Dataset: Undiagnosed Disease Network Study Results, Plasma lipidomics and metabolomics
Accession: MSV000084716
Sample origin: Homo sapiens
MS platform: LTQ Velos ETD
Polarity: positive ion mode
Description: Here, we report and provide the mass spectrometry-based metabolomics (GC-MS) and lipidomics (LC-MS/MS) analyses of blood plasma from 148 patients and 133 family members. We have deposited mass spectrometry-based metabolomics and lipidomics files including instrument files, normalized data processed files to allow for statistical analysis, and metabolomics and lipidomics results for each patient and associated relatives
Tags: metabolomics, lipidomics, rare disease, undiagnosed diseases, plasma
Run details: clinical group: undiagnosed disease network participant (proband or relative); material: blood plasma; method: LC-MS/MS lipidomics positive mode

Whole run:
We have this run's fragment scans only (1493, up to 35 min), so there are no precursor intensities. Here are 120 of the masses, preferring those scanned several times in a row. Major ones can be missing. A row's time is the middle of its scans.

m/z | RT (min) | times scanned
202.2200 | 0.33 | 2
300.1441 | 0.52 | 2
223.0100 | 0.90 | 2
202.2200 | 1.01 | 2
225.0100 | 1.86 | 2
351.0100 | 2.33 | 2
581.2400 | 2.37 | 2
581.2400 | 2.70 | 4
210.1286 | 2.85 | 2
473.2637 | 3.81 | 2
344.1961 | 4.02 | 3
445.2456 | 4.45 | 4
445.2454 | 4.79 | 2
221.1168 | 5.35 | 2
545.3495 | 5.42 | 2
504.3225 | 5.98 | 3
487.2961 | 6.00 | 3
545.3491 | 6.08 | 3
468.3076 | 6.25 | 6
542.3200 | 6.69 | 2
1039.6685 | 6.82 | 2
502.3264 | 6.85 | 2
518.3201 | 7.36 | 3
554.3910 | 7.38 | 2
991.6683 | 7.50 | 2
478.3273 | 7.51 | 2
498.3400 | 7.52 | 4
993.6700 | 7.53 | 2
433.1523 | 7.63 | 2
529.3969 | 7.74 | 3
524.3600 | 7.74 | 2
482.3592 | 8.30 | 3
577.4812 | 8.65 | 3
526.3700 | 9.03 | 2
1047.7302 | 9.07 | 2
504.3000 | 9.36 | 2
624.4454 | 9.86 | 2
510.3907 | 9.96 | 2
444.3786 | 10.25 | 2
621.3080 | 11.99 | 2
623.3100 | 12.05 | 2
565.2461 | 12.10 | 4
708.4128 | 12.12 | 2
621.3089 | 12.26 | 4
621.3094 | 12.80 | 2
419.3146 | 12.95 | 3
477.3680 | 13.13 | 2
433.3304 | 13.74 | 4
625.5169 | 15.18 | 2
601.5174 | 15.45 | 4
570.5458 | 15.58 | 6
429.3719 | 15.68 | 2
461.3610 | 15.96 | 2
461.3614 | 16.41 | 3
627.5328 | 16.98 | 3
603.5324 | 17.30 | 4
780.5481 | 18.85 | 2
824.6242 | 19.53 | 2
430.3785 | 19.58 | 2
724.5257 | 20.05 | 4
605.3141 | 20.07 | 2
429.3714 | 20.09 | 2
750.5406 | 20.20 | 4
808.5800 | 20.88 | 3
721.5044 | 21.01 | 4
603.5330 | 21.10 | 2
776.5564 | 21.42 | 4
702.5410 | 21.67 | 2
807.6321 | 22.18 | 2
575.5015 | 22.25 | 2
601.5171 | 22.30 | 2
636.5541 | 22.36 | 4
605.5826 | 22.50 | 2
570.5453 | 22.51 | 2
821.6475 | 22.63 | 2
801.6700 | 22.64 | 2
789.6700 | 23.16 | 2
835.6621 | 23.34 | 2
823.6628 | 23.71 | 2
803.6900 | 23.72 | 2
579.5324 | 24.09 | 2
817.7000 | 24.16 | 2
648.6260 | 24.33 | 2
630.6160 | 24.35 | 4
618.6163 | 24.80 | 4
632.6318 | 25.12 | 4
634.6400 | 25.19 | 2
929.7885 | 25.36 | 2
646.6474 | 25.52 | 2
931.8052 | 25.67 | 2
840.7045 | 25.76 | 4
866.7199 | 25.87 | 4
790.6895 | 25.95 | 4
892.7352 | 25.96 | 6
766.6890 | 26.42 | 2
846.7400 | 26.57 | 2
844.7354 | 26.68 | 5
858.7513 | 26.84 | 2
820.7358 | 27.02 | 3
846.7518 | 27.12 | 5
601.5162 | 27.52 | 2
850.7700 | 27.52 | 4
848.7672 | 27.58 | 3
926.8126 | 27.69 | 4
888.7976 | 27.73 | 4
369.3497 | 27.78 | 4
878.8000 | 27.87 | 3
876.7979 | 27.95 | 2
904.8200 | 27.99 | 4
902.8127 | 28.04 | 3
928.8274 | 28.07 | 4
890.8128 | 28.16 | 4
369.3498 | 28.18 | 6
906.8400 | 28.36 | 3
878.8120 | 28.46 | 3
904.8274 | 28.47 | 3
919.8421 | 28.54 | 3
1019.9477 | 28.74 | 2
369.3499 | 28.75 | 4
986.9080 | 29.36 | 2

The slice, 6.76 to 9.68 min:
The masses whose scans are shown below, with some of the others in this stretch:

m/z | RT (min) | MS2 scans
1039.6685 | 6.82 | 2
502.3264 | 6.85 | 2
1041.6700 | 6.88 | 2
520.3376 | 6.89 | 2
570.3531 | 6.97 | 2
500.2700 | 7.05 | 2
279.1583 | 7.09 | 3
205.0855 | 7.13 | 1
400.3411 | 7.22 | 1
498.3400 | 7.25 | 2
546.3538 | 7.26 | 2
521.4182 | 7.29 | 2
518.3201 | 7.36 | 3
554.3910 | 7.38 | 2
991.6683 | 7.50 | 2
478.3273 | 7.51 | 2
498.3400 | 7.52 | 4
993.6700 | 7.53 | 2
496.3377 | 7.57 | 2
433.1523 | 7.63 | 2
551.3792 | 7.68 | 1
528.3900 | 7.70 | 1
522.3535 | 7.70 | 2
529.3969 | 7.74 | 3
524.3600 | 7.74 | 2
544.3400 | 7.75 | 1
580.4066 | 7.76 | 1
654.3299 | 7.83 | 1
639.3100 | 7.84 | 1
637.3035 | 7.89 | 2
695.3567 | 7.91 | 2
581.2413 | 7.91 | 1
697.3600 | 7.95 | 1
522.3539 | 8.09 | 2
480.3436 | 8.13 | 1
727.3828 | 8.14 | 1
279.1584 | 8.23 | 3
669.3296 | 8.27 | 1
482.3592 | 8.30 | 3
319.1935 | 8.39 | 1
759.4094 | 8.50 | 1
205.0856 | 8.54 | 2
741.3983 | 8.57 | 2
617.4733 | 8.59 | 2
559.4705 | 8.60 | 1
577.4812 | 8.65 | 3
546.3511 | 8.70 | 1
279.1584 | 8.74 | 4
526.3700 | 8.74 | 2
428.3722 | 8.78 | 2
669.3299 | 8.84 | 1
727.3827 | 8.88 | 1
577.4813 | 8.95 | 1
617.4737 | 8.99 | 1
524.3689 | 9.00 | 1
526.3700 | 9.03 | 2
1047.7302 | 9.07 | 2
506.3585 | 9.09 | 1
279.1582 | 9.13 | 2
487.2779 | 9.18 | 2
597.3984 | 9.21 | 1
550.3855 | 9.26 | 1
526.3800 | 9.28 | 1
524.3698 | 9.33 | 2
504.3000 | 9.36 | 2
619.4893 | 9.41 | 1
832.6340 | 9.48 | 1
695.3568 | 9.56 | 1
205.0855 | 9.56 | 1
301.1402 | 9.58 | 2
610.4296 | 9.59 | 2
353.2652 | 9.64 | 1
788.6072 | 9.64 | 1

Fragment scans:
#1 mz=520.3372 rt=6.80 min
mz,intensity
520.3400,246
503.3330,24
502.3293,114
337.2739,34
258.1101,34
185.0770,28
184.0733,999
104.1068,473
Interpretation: Level 3: LPC 18:2 | C26H50NO7P | [M+H]+.
Annotated peaks:
104.1068 C5H14NO+
184.0733 C5H15NO4P+
502.3293 C26H49NO6P+ (loss of H2O)
520.3400 precursor

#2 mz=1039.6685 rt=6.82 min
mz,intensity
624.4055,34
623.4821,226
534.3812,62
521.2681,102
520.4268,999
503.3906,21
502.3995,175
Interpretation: Elutes with scan 1, and the two masses fit one molecule, C26H50NO7P, as [M+H]+ there and [2M+H]+ here. The ion is then C52H101N2O14P2+.

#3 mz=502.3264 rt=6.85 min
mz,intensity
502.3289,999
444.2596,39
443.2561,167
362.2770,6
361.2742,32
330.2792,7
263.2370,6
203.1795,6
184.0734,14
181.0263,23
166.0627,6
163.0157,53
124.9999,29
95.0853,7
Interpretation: Best ion formula, uncertain: C26H49NO6P+. (p = 0.88).
Annotated peaks:
95.0853 C7H11+
124.9999 C2H6O4P+
163.0157 C5H8O4P+
181.0263 C5H10O5P+
184.0734 C5H15NO4P+
330.2792 C22H36NO+
361.2742 C23H37O3+
443.2561 C23H40O6P+ (loss of C3H9N)
502.3289 precursor

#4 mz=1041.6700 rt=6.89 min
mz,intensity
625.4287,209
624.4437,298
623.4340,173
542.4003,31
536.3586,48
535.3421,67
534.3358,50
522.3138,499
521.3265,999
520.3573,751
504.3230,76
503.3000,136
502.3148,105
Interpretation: Best ion formula, uncertain: C52H101N2O14P2+. The selected precursor is its M+2 isotope peak.

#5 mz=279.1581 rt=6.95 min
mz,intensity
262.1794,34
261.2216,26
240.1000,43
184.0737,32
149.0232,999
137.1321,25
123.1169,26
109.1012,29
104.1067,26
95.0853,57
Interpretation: [M+H]+ of C16H22O4; a weak lead is Dibutyl phthalate, CCCCOC(=O)c1ccccc1C(=O)OCCCC or something close to it. (p = 0.51).
Annotated peaks:
95.0853 C7H11+
149.0232 C8H5O3+

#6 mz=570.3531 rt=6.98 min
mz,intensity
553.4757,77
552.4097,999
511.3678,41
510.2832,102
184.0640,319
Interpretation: Ion formula C30H53NO7P+; adduct and structure open. A better scan would help confirm this. Much of the strong signal is not assigned to this ion.

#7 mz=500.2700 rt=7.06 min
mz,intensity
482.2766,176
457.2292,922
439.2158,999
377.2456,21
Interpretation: Ion formula C23H44NNaO7P+; adduct and structure open. A better scan would help confirm this. Much of the strong signal is not assigned to this ion.

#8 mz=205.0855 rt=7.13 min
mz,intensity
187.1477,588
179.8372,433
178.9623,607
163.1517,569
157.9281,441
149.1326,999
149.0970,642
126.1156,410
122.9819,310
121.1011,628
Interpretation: Best ion formula, uncertain: C12H13O3+. A better scan would help confirm this.

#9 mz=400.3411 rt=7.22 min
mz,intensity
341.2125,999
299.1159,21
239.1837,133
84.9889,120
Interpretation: Ion formula C23H46NO4+; adduct and structure open. A better scan would help confirm this. Much of the strong signal is not assigned to this ion.

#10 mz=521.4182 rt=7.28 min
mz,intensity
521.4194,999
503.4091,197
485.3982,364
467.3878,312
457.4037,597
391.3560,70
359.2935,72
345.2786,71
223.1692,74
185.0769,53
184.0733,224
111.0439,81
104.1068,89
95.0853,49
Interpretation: Precursor ion composition C32H57O5+; no structure assigned.
Annotated peaks:
95.0853 C7H11+
111.0439 C6H7O2+
223.1692 C14H23O2+
345.2786 C23H37O2+
359.2935 C24H39O2+
391.3560 C26H47O2+
457.4037 C31H53O2+ (loss of CH2O2 + H2O)
467.3878 C32H51O2+ (loss of 3 H2O)
485.3982 C32H53O3+ (loss of 2 H2O)
503.4091 C32H55O4+ (loss of H2O)
521.4194 precursor

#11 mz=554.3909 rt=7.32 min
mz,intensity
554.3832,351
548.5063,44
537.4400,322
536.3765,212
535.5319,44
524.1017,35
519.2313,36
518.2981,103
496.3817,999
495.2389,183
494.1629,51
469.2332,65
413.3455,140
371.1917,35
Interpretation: Best ion formula, uncertain: C26H57N3O7P+. A better scan would help confirm this. Much of the strong signal is not assigned to this ion.

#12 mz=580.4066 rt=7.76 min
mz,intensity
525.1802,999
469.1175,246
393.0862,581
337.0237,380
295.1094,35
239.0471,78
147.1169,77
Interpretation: Best ion formula, uncertain: C28H59N3O7P+. A better scan would help confirm this. Much of the strong signal is not assigned to this ion.

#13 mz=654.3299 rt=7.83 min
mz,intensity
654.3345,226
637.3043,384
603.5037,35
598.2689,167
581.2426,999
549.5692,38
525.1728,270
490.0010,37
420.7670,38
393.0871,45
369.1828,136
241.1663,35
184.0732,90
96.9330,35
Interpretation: Best ion formula, uncertain: C33H54NO8P2+. (p = 0.58).
Structure candidates for C33H50O8P2 [M+NH4]+, most likely first:
CC(C)(C)c1ccc(OP2(=O)OCC3(CO2)COP(=O)(Oc2ccc(C(C)(C)C)cc2C(C)(C)C)OC3)c(C(C)(C)C)c1 33%
something else 67%
Annotated peaks:
184.0732 C5H15NO4P+
369.1828 C19H30O5P+
393.0871 C15H23O8P2+
581.2426 C29H43O8P2+ (loss of C4H11N)
598.2689 C29H46NO8P2+ (loss of C4H8)
637.3043 C33H51O8P2+ (loss of NH3)
654.3345 precursor

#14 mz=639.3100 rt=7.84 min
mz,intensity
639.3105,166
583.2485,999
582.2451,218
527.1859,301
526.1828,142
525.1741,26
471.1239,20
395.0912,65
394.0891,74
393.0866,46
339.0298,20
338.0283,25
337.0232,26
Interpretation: Neutral losses: C4H8 to 583.2485.

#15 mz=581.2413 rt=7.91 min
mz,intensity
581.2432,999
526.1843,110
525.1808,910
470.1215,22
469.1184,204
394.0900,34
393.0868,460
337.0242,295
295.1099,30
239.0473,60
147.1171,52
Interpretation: Neutral losses: C4H8 to 525.1808. Fragments with one fitting formula: 147.1171 C11H15+.

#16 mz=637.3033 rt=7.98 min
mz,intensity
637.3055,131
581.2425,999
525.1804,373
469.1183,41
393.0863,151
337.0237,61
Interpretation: Best ion formula, uncertain: C33H51O8P2+. This ion alone may not settle the call. (p = 0.69).
Annotated peaks:
337.0237 C11H15O8P2+
393.0863 C15H23O8P2+
469.1183 C21H27O8P2+
525.1804 C25H35O8P2+
581.2425 C29H43O8P2+ (loss of C4H8)
637.3055 precursor

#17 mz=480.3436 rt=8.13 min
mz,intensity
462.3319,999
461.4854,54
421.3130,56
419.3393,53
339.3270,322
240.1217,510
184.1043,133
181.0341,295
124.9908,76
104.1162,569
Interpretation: Likely formula C24H50NO6P ([M+H]+, ion C24H51NO6P+).

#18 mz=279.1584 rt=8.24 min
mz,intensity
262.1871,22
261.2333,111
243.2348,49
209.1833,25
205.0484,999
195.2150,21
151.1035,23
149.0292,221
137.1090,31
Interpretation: Ion formula C16H23O4+; adduct and structure open. A better scan would help confirm this. Much of the strong signal is not assigned to this ion.

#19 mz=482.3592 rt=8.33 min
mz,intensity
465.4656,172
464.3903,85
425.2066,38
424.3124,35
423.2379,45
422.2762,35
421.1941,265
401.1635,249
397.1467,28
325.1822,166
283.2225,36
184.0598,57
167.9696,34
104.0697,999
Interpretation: Probably LPC O-16:0, C24H52NO6P, as [M+H]+. A better scan would help confirm this. (p = 0.72).
Annotated peaks:
104.0697 C4H10NO2+

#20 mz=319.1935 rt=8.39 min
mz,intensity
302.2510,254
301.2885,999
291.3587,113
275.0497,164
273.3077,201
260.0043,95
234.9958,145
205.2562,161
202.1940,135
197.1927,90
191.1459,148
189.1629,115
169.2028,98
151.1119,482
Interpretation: No annotation.

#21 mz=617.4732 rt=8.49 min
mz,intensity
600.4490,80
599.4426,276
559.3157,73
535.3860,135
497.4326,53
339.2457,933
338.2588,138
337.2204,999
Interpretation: Best ion formula, uncertain: C36H66NaO6+. This ion alone may not settle the call.

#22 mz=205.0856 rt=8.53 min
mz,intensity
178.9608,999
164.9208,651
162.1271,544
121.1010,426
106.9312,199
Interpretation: Best ion formula, uncertain: C12H13O3+. A better scan would help confirm this.

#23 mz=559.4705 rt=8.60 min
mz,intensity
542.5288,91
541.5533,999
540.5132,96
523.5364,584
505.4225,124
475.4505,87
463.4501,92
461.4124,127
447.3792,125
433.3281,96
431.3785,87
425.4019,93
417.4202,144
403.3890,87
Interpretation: Ion formula C36H63O4+; adduct and structure open. A better scan would help confirm this. Much of the strong signal is not assigned to this ion.

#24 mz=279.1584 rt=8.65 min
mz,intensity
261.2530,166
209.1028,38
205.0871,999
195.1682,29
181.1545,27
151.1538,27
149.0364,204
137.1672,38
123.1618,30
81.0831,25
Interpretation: Ion formula C16H23O4+; adduct and structure open. A better scan would help confirm this.

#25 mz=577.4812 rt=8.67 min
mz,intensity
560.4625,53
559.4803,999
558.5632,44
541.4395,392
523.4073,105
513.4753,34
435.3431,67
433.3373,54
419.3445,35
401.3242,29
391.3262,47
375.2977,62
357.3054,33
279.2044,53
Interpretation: Best ion formula, uncertain: C36H65O5+. Much of the strong signal is not assigned to this ion.

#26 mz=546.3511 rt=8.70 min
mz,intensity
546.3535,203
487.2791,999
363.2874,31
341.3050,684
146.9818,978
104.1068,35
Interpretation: Probably LPC 18:0, C26H54NO7P, as [M+Na]+. (p = 0.74).
Annotated peaks:
146.9818 C2H5NaO4P+
341.3050 C21H41O3+
487.2791 C23H45NaO7P+ (loss of C3H9N)
546.3535 precursor

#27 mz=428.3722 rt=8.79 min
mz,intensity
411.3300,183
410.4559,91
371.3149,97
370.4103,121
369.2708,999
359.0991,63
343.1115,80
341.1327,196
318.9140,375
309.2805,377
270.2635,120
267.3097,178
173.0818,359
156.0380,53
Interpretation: Best ion formula, uncertain: C25H50NO4+. Much of the strong signal is not assigned to this ion.

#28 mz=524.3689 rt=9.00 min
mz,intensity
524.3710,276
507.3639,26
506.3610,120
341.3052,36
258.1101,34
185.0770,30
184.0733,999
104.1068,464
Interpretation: lysophosphatidylcholine; LPC 18:0; C26H54NO7P; [M+H]+.
Annotated peaks:
104.1068 C5H14NO+
184.0733 C5H15NO4P+
506.3610 C26H53NO6P+ (loss of H2O)
524.3710 precursor

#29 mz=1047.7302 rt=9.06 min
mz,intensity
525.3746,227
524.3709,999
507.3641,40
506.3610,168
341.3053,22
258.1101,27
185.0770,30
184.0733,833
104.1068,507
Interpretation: Elutes with scan 28, and together they fit one molecule, C26H54NO7P, as [M+H]+ there and [2M+H]+ here. That would make the ion C52H109N2O14P2+.
Annotated peaks:
104.1068 C5H14NO+
184.0733 C5H15NO4P+

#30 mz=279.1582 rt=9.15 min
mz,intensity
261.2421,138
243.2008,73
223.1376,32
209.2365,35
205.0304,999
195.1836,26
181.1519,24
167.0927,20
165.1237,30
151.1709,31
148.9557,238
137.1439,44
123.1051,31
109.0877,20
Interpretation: Ion formula C16H23O4+; adduct and structure open. A better scan would help confirm this. Much of the strong signal is not assigned to this ion.

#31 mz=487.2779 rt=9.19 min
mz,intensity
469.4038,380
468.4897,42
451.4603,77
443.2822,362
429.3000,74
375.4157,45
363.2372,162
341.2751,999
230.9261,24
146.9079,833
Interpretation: Best ion formula, uncertain: C23H45NaO7P+. A better scan would help confirm this.

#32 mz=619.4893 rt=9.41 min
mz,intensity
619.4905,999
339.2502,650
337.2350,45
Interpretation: Best ion formula, uncertain: C36H68NaO6+. (p = 0.61).
Annotated peaks:
337.2350 C18H34NaO4+
339.2502 C18H36NaO4+
619.4905 precursor

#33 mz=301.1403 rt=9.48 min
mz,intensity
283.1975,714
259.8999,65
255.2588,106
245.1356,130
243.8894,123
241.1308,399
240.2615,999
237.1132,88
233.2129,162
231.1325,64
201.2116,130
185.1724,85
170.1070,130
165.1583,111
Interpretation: Ion formula C16H22NaO4+; adduct and structure open. This ion alone may not settle the call. Much of the strong signal is not assigned to this ion.

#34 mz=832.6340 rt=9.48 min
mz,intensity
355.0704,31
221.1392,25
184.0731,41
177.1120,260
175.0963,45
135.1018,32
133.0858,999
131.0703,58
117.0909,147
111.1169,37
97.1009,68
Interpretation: [M+NH4]+ of C42H86O14; a weak lead is CCCCCCCCCCCCCCCCOCCOCCOCCOCCOCCOCCOCCOCCOCCOCCOCCOCCOCCO or something close to it. (p = 0.55).
Annotated peaks:
97.1009 C7H13+
117.0909 C6H13O2+
131.0703 C6H11O3+
133.0858 C6H13O3+
175.0963 C8H15O4+
177.1120 C8H17O4+

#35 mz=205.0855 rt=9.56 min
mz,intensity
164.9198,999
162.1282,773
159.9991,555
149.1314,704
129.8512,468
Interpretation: Best ion formula, uncertain: C12H13O3+. A better scan would help confirm this.

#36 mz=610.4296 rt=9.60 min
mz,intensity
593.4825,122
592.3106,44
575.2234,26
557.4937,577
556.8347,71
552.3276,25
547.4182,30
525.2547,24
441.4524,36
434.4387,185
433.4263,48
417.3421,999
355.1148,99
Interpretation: Best ion formula, uncertain: C34H60NO8+. A better scan would help confirm this.

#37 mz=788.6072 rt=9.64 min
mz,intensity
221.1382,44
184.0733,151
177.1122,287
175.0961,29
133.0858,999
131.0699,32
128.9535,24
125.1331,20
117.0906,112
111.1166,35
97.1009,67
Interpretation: [M+NH4]+ of C40H82O13; a weak lead is CCCCCCCCCCCCCCCCOCCOCCOCCOCCOCCOCCOCCOCCOCCOCCOCCOCCO or something close to it. (p = 0.56). Likely class: Organooxygen compounds.
Annotated peaks:
97.1009 C7H13+
117.0906 C6H13O2+
133.0858 C6H13O3+
177.1122 C8H17O4+
221.1382 C10H21O5+

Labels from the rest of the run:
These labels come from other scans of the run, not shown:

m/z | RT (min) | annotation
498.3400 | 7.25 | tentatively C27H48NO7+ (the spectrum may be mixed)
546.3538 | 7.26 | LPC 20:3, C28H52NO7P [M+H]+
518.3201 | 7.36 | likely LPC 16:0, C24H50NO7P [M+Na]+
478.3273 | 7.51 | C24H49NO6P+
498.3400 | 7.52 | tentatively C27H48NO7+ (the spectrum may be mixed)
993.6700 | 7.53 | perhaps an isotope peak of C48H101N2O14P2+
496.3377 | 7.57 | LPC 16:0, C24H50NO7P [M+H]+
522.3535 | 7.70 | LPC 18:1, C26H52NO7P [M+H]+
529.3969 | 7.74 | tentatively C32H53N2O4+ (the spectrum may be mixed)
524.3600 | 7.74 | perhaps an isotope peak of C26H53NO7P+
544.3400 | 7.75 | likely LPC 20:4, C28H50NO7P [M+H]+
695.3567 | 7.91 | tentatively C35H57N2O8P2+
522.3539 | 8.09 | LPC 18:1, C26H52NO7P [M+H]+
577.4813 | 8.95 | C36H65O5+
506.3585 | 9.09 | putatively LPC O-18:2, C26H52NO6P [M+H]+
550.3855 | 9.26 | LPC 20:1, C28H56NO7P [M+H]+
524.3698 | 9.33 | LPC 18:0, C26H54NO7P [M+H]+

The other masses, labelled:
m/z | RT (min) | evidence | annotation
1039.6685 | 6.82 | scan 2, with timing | probably [2M+H]+ of the molecule that gives 520.3376 (LPC 18:2)
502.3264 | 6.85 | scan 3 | tentatively C26H49NO6P+
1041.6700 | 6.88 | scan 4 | perhaps an isotope peak of C52H101N2O14P2+
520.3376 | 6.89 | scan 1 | LPC 18:2, C26H50NO7P [M+H]+
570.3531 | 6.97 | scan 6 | probably C30H53NO7P+ (the spectrum may be mixed)
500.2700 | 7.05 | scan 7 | probably C23H44NNaO7P+ (the spectrum may be mixed)
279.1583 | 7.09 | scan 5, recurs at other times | tentatively Dibutyl phthalate or an isomer, C16H22O4 [M+H]+, usually a lab contaminant (perhaps background, or a peak's tail)
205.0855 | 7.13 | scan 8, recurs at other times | tentatively C12H13O3+ (perhaps background, or a peak's tail)
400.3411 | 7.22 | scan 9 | probably C23H46NO4+ (the spectrum may be mixed)
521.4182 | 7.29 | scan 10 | C32H57O5+
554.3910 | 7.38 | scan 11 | tentatively C26H57N3O7P+ (the spectrum may be mixed)
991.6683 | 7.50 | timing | probably [2M+H]+ of the molecule that gives 496.3377 (LPC 16:0)
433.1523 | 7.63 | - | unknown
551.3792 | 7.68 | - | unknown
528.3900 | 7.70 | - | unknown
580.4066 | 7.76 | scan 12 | tentatively C28H59N3O7P+ (the spectrum may be mixed)
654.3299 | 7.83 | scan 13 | tentatively C33H54NO8P2+
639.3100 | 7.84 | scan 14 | unknown
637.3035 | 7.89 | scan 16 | tentatively C33H51O8P2+
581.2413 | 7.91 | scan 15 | unknown
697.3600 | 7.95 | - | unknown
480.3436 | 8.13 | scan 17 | probably C24H50NO6P [M+H]+
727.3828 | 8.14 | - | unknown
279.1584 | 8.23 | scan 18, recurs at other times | probably C16H23O4+ (the spectrum may be mixed) (perhaps background, or a peak's tail)
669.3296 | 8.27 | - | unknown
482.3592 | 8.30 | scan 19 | likely LPC O-16:0, C24H52NO6P [M+H]+
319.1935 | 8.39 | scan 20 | unknown
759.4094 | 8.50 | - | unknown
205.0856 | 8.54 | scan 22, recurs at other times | tentatively C12H13O3+ (perhaps background, or a peak's tail)
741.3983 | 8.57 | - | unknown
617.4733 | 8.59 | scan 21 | tentatively C36H66NaO6+
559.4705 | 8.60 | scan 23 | probably C36H63O4+ (the spectrum may be mixed)
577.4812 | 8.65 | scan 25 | tentatively C36H65O5+ (the spectrum may be mixed)
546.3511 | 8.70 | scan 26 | likely LPC 18:0, C26H54NO7P [M+Na]+
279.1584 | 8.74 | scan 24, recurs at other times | probably C16H23O4+ (perhaps background, or a peak's tail)
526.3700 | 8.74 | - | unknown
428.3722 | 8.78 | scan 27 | tentatively C25H50NO4+ (the spectrum may be mixed)
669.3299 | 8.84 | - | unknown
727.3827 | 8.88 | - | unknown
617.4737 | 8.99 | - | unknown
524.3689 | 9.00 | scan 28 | LPC 18:0, C26H54NO7P [M+H]+
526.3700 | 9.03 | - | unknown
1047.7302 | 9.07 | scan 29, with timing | probably [2M+H]+ of the molecule that gives 524.3689 (LPC 18:0)
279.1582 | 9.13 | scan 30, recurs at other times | probably C16H23O4+ (the spectrum may be mixed) (perhaps background, or a peak's tail)
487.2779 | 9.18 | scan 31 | tentatively C23H45NaO7P+
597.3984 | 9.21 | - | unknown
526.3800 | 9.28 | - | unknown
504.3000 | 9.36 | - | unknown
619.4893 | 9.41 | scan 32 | tentatively C36H68NaO6+
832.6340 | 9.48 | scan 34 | tentatively CCCCCCCCCCCCCCCCOCCOCCOCCOCCOCCOCCOCCOCCOCCOCCOCCOCCOCCO or an isomer, C42H86O14 [M+NH4]+, usually a lab contaminant
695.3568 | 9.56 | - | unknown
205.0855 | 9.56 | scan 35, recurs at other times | tentatively C12H13O3+ (perhaps background, or a peak's tail)
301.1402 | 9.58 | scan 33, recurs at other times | probably C16H22NaO4+ (the spectrum may be mixed) (perhaps background, or a peak's tail)
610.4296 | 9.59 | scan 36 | tentatively C34H60NO8+
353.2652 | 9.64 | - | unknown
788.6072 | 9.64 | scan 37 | tentatively CCCCCCCCCCCCCCCCOCCOCCOCCOCCOCCOCCOCCOCCOCCOCCOCCOCCO or an isomer, C40H82O13 [M+NH4]+, usually a lab contaminant

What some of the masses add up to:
- At 6.89 min, 2 masses probably come from one molecule, LPC 18:2 (C26H50NO7P): 520.3376 [M+H]+ and 1039.6685 [2M+H]+.
- At 7.57 min, 2 masses probably come from one molecule, LPC 16:0 (C24H50NO7P): 496.3377 [M+H]+ and 991.6683 [2M+H]+.
- At 9.00 min, 2 masses probably come from one molecule, LPC 18:0 (C26H54NO7P): 524.3689 [M+H]+ and 1047.7302 [2M+H]+.